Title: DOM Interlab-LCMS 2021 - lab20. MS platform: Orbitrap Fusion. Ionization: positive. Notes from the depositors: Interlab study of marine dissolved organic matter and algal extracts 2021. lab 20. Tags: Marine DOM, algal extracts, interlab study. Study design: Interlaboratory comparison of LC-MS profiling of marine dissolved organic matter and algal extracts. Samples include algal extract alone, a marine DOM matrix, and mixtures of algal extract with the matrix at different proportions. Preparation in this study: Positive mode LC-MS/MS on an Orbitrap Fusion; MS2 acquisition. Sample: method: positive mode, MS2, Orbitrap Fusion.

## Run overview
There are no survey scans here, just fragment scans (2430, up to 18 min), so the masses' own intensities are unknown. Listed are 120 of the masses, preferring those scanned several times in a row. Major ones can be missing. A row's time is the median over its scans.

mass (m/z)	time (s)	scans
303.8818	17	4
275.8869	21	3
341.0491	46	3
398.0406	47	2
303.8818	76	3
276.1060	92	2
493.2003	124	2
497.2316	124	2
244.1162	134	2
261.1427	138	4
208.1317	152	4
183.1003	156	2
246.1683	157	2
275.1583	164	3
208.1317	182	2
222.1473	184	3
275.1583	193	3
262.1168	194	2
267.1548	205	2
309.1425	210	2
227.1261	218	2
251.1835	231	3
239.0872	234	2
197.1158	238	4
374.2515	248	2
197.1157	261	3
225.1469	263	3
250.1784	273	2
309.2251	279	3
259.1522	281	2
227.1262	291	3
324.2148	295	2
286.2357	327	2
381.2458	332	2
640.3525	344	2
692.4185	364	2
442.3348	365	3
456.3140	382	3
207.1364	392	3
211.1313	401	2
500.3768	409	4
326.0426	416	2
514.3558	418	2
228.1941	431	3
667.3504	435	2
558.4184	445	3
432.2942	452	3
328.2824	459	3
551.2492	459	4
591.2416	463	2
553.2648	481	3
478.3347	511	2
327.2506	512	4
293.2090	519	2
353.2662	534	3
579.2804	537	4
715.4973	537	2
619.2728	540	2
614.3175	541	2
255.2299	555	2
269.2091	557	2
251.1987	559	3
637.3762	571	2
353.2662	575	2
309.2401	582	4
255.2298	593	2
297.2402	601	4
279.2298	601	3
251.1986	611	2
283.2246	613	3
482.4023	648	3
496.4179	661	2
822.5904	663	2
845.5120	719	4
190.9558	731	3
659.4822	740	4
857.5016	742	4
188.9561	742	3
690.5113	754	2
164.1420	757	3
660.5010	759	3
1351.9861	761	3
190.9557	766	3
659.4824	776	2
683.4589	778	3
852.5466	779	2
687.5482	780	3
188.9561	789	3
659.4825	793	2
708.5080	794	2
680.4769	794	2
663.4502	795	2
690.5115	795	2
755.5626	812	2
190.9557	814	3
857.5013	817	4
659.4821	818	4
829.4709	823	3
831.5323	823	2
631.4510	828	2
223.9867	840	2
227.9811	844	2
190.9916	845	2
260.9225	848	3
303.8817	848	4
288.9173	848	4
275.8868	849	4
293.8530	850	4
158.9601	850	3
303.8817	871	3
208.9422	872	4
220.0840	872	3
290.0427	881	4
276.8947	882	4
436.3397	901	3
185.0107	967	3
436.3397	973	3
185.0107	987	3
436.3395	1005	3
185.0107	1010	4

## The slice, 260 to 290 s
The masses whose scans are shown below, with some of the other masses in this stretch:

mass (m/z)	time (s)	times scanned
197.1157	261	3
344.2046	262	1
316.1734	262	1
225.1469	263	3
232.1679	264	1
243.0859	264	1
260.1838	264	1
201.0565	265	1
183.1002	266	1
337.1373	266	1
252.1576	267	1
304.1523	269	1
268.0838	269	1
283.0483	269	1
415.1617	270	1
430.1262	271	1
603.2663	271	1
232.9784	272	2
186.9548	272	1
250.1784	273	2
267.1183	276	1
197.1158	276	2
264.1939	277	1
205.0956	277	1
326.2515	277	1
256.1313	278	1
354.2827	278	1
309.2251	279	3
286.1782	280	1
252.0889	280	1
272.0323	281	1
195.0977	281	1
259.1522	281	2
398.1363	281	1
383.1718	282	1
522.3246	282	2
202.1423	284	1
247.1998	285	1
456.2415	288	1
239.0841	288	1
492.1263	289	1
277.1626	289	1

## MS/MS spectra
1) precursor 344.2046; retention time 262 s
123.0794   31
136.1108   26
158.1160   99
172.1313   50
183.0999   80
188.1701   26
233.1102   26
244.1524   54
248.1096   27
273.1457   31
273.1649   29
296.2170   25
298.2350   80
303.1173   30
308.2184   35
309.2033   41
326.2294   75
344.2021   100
Small ions: 172.1313 C9H18NO2+, 158.1160 C8H16NO2+, 136.1108 C9H14N+, 123.0794 C8H11O+.

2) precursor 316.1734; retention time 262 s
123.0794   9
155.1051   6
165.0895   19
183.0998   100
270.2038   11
Ion C15H26NO6+, likely [M+NH4]+ of C15H22O6; structure open. Confidence 0.94.
Fragment ions:
  m/z 183.0998 C10H15O3+ (loss of C5H11NO3)
  m/z 165.0895 C10H13O2+ (loss of C5H13NO4)
  m/z 155.1051 C9H15O2+ (loss of C6H11NO4)
  m/z 123.0794 C8H11O+ (loss of C7H15NO5)

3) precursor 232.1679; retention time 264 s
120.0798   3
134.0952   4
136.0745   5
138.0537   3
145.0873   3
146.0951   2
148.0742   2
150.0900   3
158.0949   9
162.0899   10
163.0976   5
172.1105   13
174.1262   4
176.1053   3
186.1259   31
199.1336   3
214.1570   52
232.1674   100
Ion C15H22NO+, likely [M+H]+ of C15H21NO; structure open. Confidence 0.91.
Fragment ions:
  m/z 232.1674 precursor
  m/z 214.1570 C15H20N+ (loss of H2O)
  m/z 186.1259 C13H16N+ (loss of C2H6O)
  m/z 176.1053 C11H14NO+ (loss of C4H8)
  m/z 174.1262 C12H16N+ (loss of C3H6O)
  m/z 172.1105 C12H14N+ (loss of C3H8O)
  m/z 162.0899 C10H12NO+ (loss of C5H10)
  m/z 158.0949 C11H12N+ (loss of C4H10O)
  m/z 150.0900 C9H12NO+ (loss of C6H10)
  m/z 148.0742 C9H10NO+ (loss of C6H12)
  m/z 146.0951 C10H12N+ (loss of C5H10O)
  m/z 136.0745 C8H10NO+ (loss of C7H12)
  m/z 134.0952 C9H12N+ (loss of C6H10O)
  m/z 120.0798 C8H10N+ (loss of C7H12O)

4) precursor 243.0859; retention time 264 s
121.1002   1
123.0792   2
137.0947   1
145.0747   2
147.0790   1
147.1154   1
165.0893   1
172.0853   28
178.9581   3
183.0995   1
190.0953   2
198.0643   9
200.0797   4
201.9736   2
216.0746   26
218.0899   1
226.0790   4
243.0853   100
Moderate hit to lumichrome, Cc1cc2nc3nc(O)nc(O)c3nc2cc1C; C12H10N4O2 as [M+H]+. The formula is firmer than the structure. (Organoheterocyclic compounds / Pteridines and derivatives).
Fragment ions:
  m/z 243.0853 precursor
  m/z 216.0746 C11H10N3O2+ (loss of HCN)
  m/z 200.0797 C11H10N3O+ (loss of HNCO)
  m/z 198.0643 C11H8N3O+ (loss of CH3NO)
  m/z 172.0853 C10H10N3+ (loss of C2HNO2)

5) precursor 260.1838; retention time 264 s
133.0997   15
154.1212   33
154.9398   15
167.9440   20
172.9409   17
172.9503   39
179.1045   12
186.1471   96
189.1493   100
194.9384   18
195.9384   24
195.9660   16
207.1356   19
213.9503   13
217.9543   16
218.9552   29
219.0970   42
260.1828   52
Ion formula probably C13H26NO4+. Confidence 0.90.
Fragment ions:
  m/z 260.1828 precursor
  m/z 207.1356 C13H19O2+ (loss of 2 H2O + NH3)
  m/z 189.1493 C13H19N+•
  m/z 186.1471 C10H20NO2+ (loss of C3H6O2)
  m/z 179.1045 C11H15O2+
  m/z 154.1212 C9H16NO+ (loss of C4H10O3)
  m/z 133.0997 C10H13+

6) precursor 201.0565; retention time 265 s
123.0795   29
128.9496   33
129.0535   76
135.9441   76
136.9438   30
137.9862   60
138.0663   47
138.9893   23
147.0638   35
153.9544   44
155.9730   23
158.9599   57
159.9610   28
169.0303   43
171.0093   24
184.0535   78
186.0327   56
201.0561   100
Ion formula probably C9H13O3S+. This spectrum alone may not be enough to confirm it. Some main peaks are unassigned, so the spectrum may be mixed.

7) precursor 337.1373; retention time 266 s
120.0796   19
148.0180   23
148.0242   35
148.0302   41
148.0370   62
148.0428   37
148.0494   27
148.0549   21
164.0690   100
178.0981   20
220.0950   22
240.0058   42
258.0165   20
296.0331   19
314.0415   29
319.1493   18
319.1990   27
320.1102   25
Ion formula probably C16H21N2O6+. This spectrum alone may not be enough to confirm it.

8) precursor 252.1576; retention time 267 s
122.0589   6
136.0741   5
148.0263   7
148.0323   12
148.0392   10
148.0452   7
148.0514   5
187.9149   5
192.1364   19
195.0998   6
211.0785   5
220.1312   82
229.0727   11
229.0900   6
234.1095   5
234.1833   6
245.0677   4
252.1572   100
Ion C14H22NO3+, likely [M+H]+ of C14H21NO3; structure open. Confidence 0.79.
Fragment ions:
  m/z 252.1572 precursor
  m/z 220.1312 C13H18NO2+ (loss of CH4O)
  m/z 195.0998 C11H15O3+ (loss of C3H7N)
  m/z 192.1364 C12H18NO+ (loss of C2H4O2)
  m/z 136.0741 C8H10NO+ (loss of C6H12O2)
  m/z 122.0589 C7H8NO+ (loss of C7H14O2)

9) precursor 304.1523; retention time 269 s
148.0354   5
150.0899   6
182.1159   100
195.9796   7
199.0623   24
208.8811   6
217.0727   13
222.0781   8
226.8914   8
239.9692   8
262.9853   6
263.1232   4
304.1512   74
Tentatively Cocaine, COC(=O)C1C(OC(=O)c2ccccc2)CC2CCC1N2C (C17H21NO4, [M+H]+). Confidence 0.56. Likely class: Benzene and substituted derivatives.
Candidates for C17H21NO4 [M+H]+, with the chance of each:
  56% Cocaine, COC(=O)C1C(OC(=O)c2ccccc2)CC2CCC1N2C
  15% CCOC(=O)C1C2CCC(CC1OC(=O)c1ccccc1)N2
  29% not listed
Fragment ions:
  m/z 304.1512 precursor
  m/z 182.1159 C10H16NO2+ (loss of C7H6O2)
  m/z 150.0899 C9H12NO+ (loss of C8H10O3)

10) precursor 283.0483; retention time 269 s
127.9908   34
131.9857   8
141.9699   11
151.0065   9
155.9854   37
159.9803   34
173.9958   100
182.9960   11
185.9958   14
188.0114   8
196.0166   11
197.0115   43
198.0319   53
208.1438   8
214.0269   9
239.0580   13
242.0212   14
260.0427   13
Likely iron adduct ion: FeC11H17NO4+. Confidence 0.92.

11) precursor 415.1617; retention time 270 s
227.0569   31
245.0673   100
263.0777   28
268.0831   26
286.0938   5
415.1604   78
Ranked ion formulas (unconfirmed): C21H29NaO5P+ 0.18.

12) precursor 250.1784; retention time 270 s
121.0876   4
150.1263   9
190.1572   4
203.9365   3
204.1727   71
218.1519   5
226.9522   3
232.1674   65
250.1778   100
Ion C15H24NO2+, likely [M+H]+ of C15H23NO2; structure open. Confidence 0.95.
Candidates for C15H23NO2 [M+H]+, with the chance of each:
  8% 10-pyridin-3-yldecanoic acid, O=C(O)CCCCCCCCCc1cccnc1
  4% 10-pyridin-2-yldecanoic acid, O=C(O)CCCCCCCCCc1ccccn1
  88% not listed
Fragment ions:
  m/z 250.1778 precursor
  m/z 232.1674 C15H22NO+ (loss of H2O)
  m/z 218.1519 C14H20NO+ (loss of CH4O)
  m/z 204.1727 C14H22N+ (loss of CH2O2)
  m/z 190.1572 C13H20N+ (loss of C2H4O2)
  m/z 150.1263 C10H16N+ (loss of C5H8O2)

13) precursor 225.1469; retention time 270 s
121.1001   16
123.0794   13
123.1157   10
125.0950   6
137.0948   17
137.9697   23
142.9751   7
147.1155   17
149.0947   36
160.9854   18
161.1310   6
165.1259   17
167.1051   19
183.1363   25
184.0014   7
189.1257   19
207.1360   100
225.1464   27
Ion C13H21O3+, likely [M+H]+ of C13H20O3; structure open. Confidence 0.93.
Candidates for C13H20O3 [M+H]+, with the chance of each:
  6% CC(=O)C=CC12OC1(C)CC(O)CC2(C)C
  3% 3,4-Dihydroxy-beta-ionone, CC(=O)C=CC1=C(C)C(O)C(O)CC1(C)C
  3% CC(=O)C=CC12CC(O)CC(C)(C)C1(C)O2
  88% not listed
Fragment ions:
  m/z 225.1464 precursor
  m/z 207.1360 C13H19O2+ (loss of H2O)
  m/z 189.1257 C13H17O+ (loss of 2 H2O)
  m/z 183.1363 C11H19O2+ (loss of C2H2O)
  m/z 167.1051 C10H15O2+ (loss of C3H6O)
  m/z 165.1259 C11H17O+ (loss of C2H4O2)
  m/z 161.1310 C12H17+ (loss of CH2O2 + H2O)
  m/z 149.0947 C10H13O+ (loss of C3H8O2)
  m/z 147.1155 C11H15+ (loss of C2H6O3)
  m/z 137.0948 C9H13O+ (loss of C4H8O2)
  m/z 125.0950 C8H13O+ (loss of C5H8O2)
  m/z 123.1157 C9H15+ (loss of C4H6O3)
  m/z 123.0794 C8H11O+ (loss of C5H10O2)
  m/z 121.1001 C9H13+ (loss of C4H8O3)

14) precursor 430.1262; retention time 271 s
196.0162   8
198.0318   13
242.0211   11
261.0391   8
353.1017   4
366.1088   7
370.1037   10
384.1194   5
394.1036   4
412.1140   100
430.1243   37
Precursor loses H2O to 412.1140.

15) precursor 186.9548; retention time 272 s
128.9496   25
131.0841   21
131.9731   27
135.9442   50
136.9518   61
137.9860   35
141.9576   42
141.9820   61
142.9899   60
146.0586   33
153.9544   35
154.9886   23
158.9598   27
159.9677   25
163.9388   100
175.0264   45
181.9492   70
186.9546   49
Likely inorganic or metal-containing ion. Confidence 0.80.

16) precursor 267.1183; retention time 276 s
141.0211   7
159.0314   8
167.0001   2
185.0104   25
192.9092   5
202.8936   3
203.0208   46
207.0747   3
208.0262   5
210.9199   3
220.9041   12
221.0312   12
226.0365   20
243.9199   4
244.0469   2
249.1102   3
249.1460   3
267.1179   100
Ion formula probably C12H20NaO5+. This spectrum alone may not be enough to confirm it. Some main peaks are unassigned, so the spectrum may be mixed.

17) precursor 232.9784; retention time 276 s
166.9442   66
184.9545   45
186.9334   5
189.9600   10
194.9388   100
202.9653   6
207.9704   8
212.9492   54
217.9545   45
Likely inorganic or metal-containing ion. Confidence 0.80.

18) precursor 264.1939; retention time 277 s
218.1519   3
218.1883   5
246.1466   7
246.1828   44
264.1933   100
Ion C16H26NO2+, likely [M+H]+ of C16H25NO2; structure open. Confidence 0.94.
Candidates for C16H25NO2 [M+H]+, with the chance of each:
  10% 11-pyridin-4-ylundecanoic acid, O=C(O)CCCCCCCCCCc1ccncc1
  9% 11-pyridin-2-ylundecanoic acid, O=C(O)CCCCCCCCCCc1ccccn1
  81% not listed
Fragment ions:
  m/z 264.1933 precursor
  m/z 246.1828 C16H24NO+ (loss of H2O)
  m/z 218.1883 C15H24N+ (loss of CH2O2)
  m/z 218.1519 C14H20NO+ (loss of C2H6O)

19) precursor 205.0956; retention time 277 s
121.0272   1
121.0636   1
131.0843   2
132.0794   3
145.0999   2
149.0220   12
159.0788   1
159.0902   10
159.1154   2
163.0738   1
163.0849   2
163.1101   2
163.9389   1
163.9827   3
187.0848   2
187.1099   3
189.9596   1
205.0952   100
Ion C11H13N2O2+, likely [M+H]+ of C11H12N2O2; structure open.

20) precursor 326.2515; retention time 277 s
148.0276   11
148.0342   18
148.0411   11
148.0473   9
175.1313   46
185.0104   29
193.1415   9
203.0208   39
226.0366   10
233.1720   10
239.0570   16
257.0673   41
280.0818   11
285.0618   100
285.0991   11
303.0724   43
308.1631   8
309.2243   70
Ion formula C15H36NO6+; adduct and structure open. This scan alone may not settle the call. Some main peaks are unassigned, so the spectrum may be mixed.

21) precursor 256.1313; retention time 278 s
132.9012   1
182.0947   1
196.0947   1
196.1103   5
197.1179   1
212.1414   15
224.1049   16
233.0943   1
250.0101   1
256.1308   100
Ion formula C16H18NO2+; adduct and structure open. Confidence 0.99.
Fragment ions:
  m/z 256.1308 precursor
  m/z 224.1049 C15H14NO+ (loss of CH4O)
  m/z 212.1414 C15H18N+ (loss of CO2)
  m/z 196.1103 C14H14N+ (loss of C2H4O2)
  m/z 182.0947 C13H12N+ (loss of C3H6O2)

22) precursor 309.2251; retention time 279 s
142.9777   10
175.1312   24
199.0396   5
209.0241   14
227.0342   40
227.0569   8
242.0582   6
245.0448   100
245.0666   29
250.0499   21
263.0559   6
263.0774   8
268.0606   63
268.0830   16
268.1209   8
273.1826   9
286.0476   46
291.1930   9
Ion formula C15H33O6+; adduct and structure open. This scan alone may not settle the call. Some main peaks are unassigned, so the spectrum may be mixed.

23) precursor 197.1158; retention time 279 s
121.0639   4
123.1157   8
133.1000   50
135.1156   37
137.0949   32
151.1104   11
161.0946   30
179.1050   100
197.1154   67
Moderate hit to Loliolide, CC1(C)CC(O)CC2(C)OC(=O)C=C12; C11H16O3 as [M+H]+. The formula is firmer than the structure. (Benzofurans).
Fragment ions:
  m/z 197.1154 precursor
  m/z 179.1050 C11H15O2+ (loss of H2O)
  m/z 161.0946 C11H13O+ (loss of 2 H2O)
  m/z 151.1104 C10H15O+ (loss of CH2O2)
  m/z 137.0949 C9H13O+ (loss of C2H4O2)
  m/z 135.1156 C10H15+ (loss of CH2O3)
  m/z 133.1000 C10H13+ (loss of CH2O2 + H2O)
  m/z 123.1157 C9H15+ (loss of C2H2O3)
  m/z 121.0639 C8H9O+ (loss of C3H8O2)

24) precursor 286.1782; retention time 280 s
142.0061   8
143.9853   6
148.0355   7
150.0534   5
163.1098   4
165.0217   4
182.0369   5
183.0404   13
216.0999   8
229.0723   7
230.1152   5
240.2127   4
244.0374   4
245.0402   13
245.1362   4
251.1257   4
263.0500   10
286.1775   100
Precursor loses C4H8 to 230.1152. Small ions: 163.1098 C11H15O+.

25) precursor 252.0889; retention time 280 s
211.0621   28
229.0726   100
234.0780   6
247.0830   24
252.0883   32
Likely metal adduct ion. Confidence 0.65.

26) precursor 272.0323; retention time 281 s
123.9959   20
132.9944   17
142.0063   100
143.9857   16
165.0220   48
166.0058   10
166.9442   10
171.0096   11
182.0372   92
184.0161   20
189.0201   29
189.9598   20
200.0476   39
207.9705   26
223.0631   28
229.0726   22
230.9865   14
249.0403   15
Likely iron adduct ion: FeC10H16O5+. Confidence 0.77.

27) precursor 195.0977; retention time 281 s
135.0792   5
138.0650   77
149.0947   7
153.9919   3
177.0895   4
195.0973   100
Small ions: 138.0650 C6H8N3O+. Ranked ion formulas (unconfirmed): C7H11N6O+ 0.08.

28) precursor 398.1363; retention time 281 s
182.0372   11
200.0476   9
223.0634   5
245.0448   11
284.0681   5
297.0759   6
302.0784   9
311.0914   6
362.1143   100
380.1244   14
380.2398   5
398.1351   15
Precursor loses H2O to 380.1244, 2 H2O to 362.1143.

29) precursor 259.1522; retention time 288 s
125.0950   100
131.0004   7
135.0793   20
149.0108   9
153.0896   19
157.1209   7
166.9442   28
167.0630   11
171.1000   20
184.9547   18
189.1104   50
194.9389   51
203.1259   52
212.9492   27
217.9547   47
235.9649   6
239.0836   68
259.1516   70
Ion formula C13H23O5+; adduct and structure open. This ion alone may not settle the call. Confidence 0.98.
Fragment ions:
  m/z 259.1516 precursor
  m/z 203.1259 C10H19O4+ (loss of C3H4O)
  m/z 189.1104 C9H17O4+ (loss of C4H6O)
  m/z 171.1000 C9H15O3+ (loss of C4H8O2)
  m/z 157.1209 C9H17O2+ (loss of C4H6O3)
  m/z 153.0896 C9H13O2+ (loss of C4H10O3)
  m/z 135.0793 C9H11O+
  m/z 125.0950 C8H13O+ (loss of C5H10O4)

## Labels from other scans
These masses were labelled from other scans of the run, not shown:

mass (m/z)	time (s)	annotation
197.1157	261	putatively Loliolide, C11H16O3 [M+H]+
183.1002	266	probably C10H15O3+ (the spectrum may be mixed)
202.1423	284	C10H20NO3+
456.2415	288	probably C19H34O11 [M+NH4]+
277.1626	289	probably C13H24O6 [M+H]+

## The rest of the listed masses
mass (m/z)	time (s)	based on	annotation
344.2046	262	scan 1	unlabelled
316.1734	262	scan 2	probably C15H22O6 [M+NH4]+
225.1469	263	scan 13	probably C13H20O3 [M+H]+
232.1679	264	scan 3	probably C15H21NO [M+H]+
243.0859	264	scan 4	tentatively lumichrome or an isomer, C12H10N4O2 [M+H]+
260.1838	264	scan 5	tentatively C13H26NO4+
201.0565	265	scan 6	tentatively C9H13O3S+ (the spectrum may be mixed)
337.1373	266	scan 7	tentatively C16H21N2O6+
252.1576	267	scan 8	probably C14H21NO3 [M+H]+
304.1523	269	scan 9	tentatively Cocaine, C17H21NO4 [M+H]+
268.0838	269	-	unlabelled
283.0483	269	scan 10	probably an iron adduct ion
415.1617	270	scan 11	unlabelled
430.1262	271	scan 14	unlabelled
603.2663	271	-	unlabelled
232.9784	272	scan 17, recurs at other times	probably an inorganic or metal-containing ion (perhaps background, or a peak's tail)
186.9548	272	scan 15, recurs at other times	probably an inorganic or metal-containing ion (perhaps background, or a peak's tail)
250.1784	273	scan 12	probably C15H23NO2 [M+H]+
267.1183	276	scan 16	tentatively C12H20NaO5+ (the spectrum may be mixed)
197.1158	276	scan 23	tentatively Loliolide or an isomer, C11H16O3 [M+H]+
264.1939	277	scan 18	probably C16H25NO2 [M+H]+
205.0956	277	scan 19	probably C11H12N2O2 [M+H]+
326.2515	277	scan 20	probably C15H36NO6+ (the spectrum may be mixed)
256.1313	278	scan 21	C16H18NO2+
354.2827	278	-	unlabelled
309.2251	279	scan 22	probably C15H33O6+ (the spectrum may be mixed)
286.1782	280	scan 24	unlabelled
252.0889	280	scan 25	probably a metal adduct ion
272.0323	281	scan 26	probably an iron adduct ion
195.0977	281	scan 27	unlabelled
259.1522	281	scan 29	probably C13H23O5+
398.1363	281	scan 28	unlabelled
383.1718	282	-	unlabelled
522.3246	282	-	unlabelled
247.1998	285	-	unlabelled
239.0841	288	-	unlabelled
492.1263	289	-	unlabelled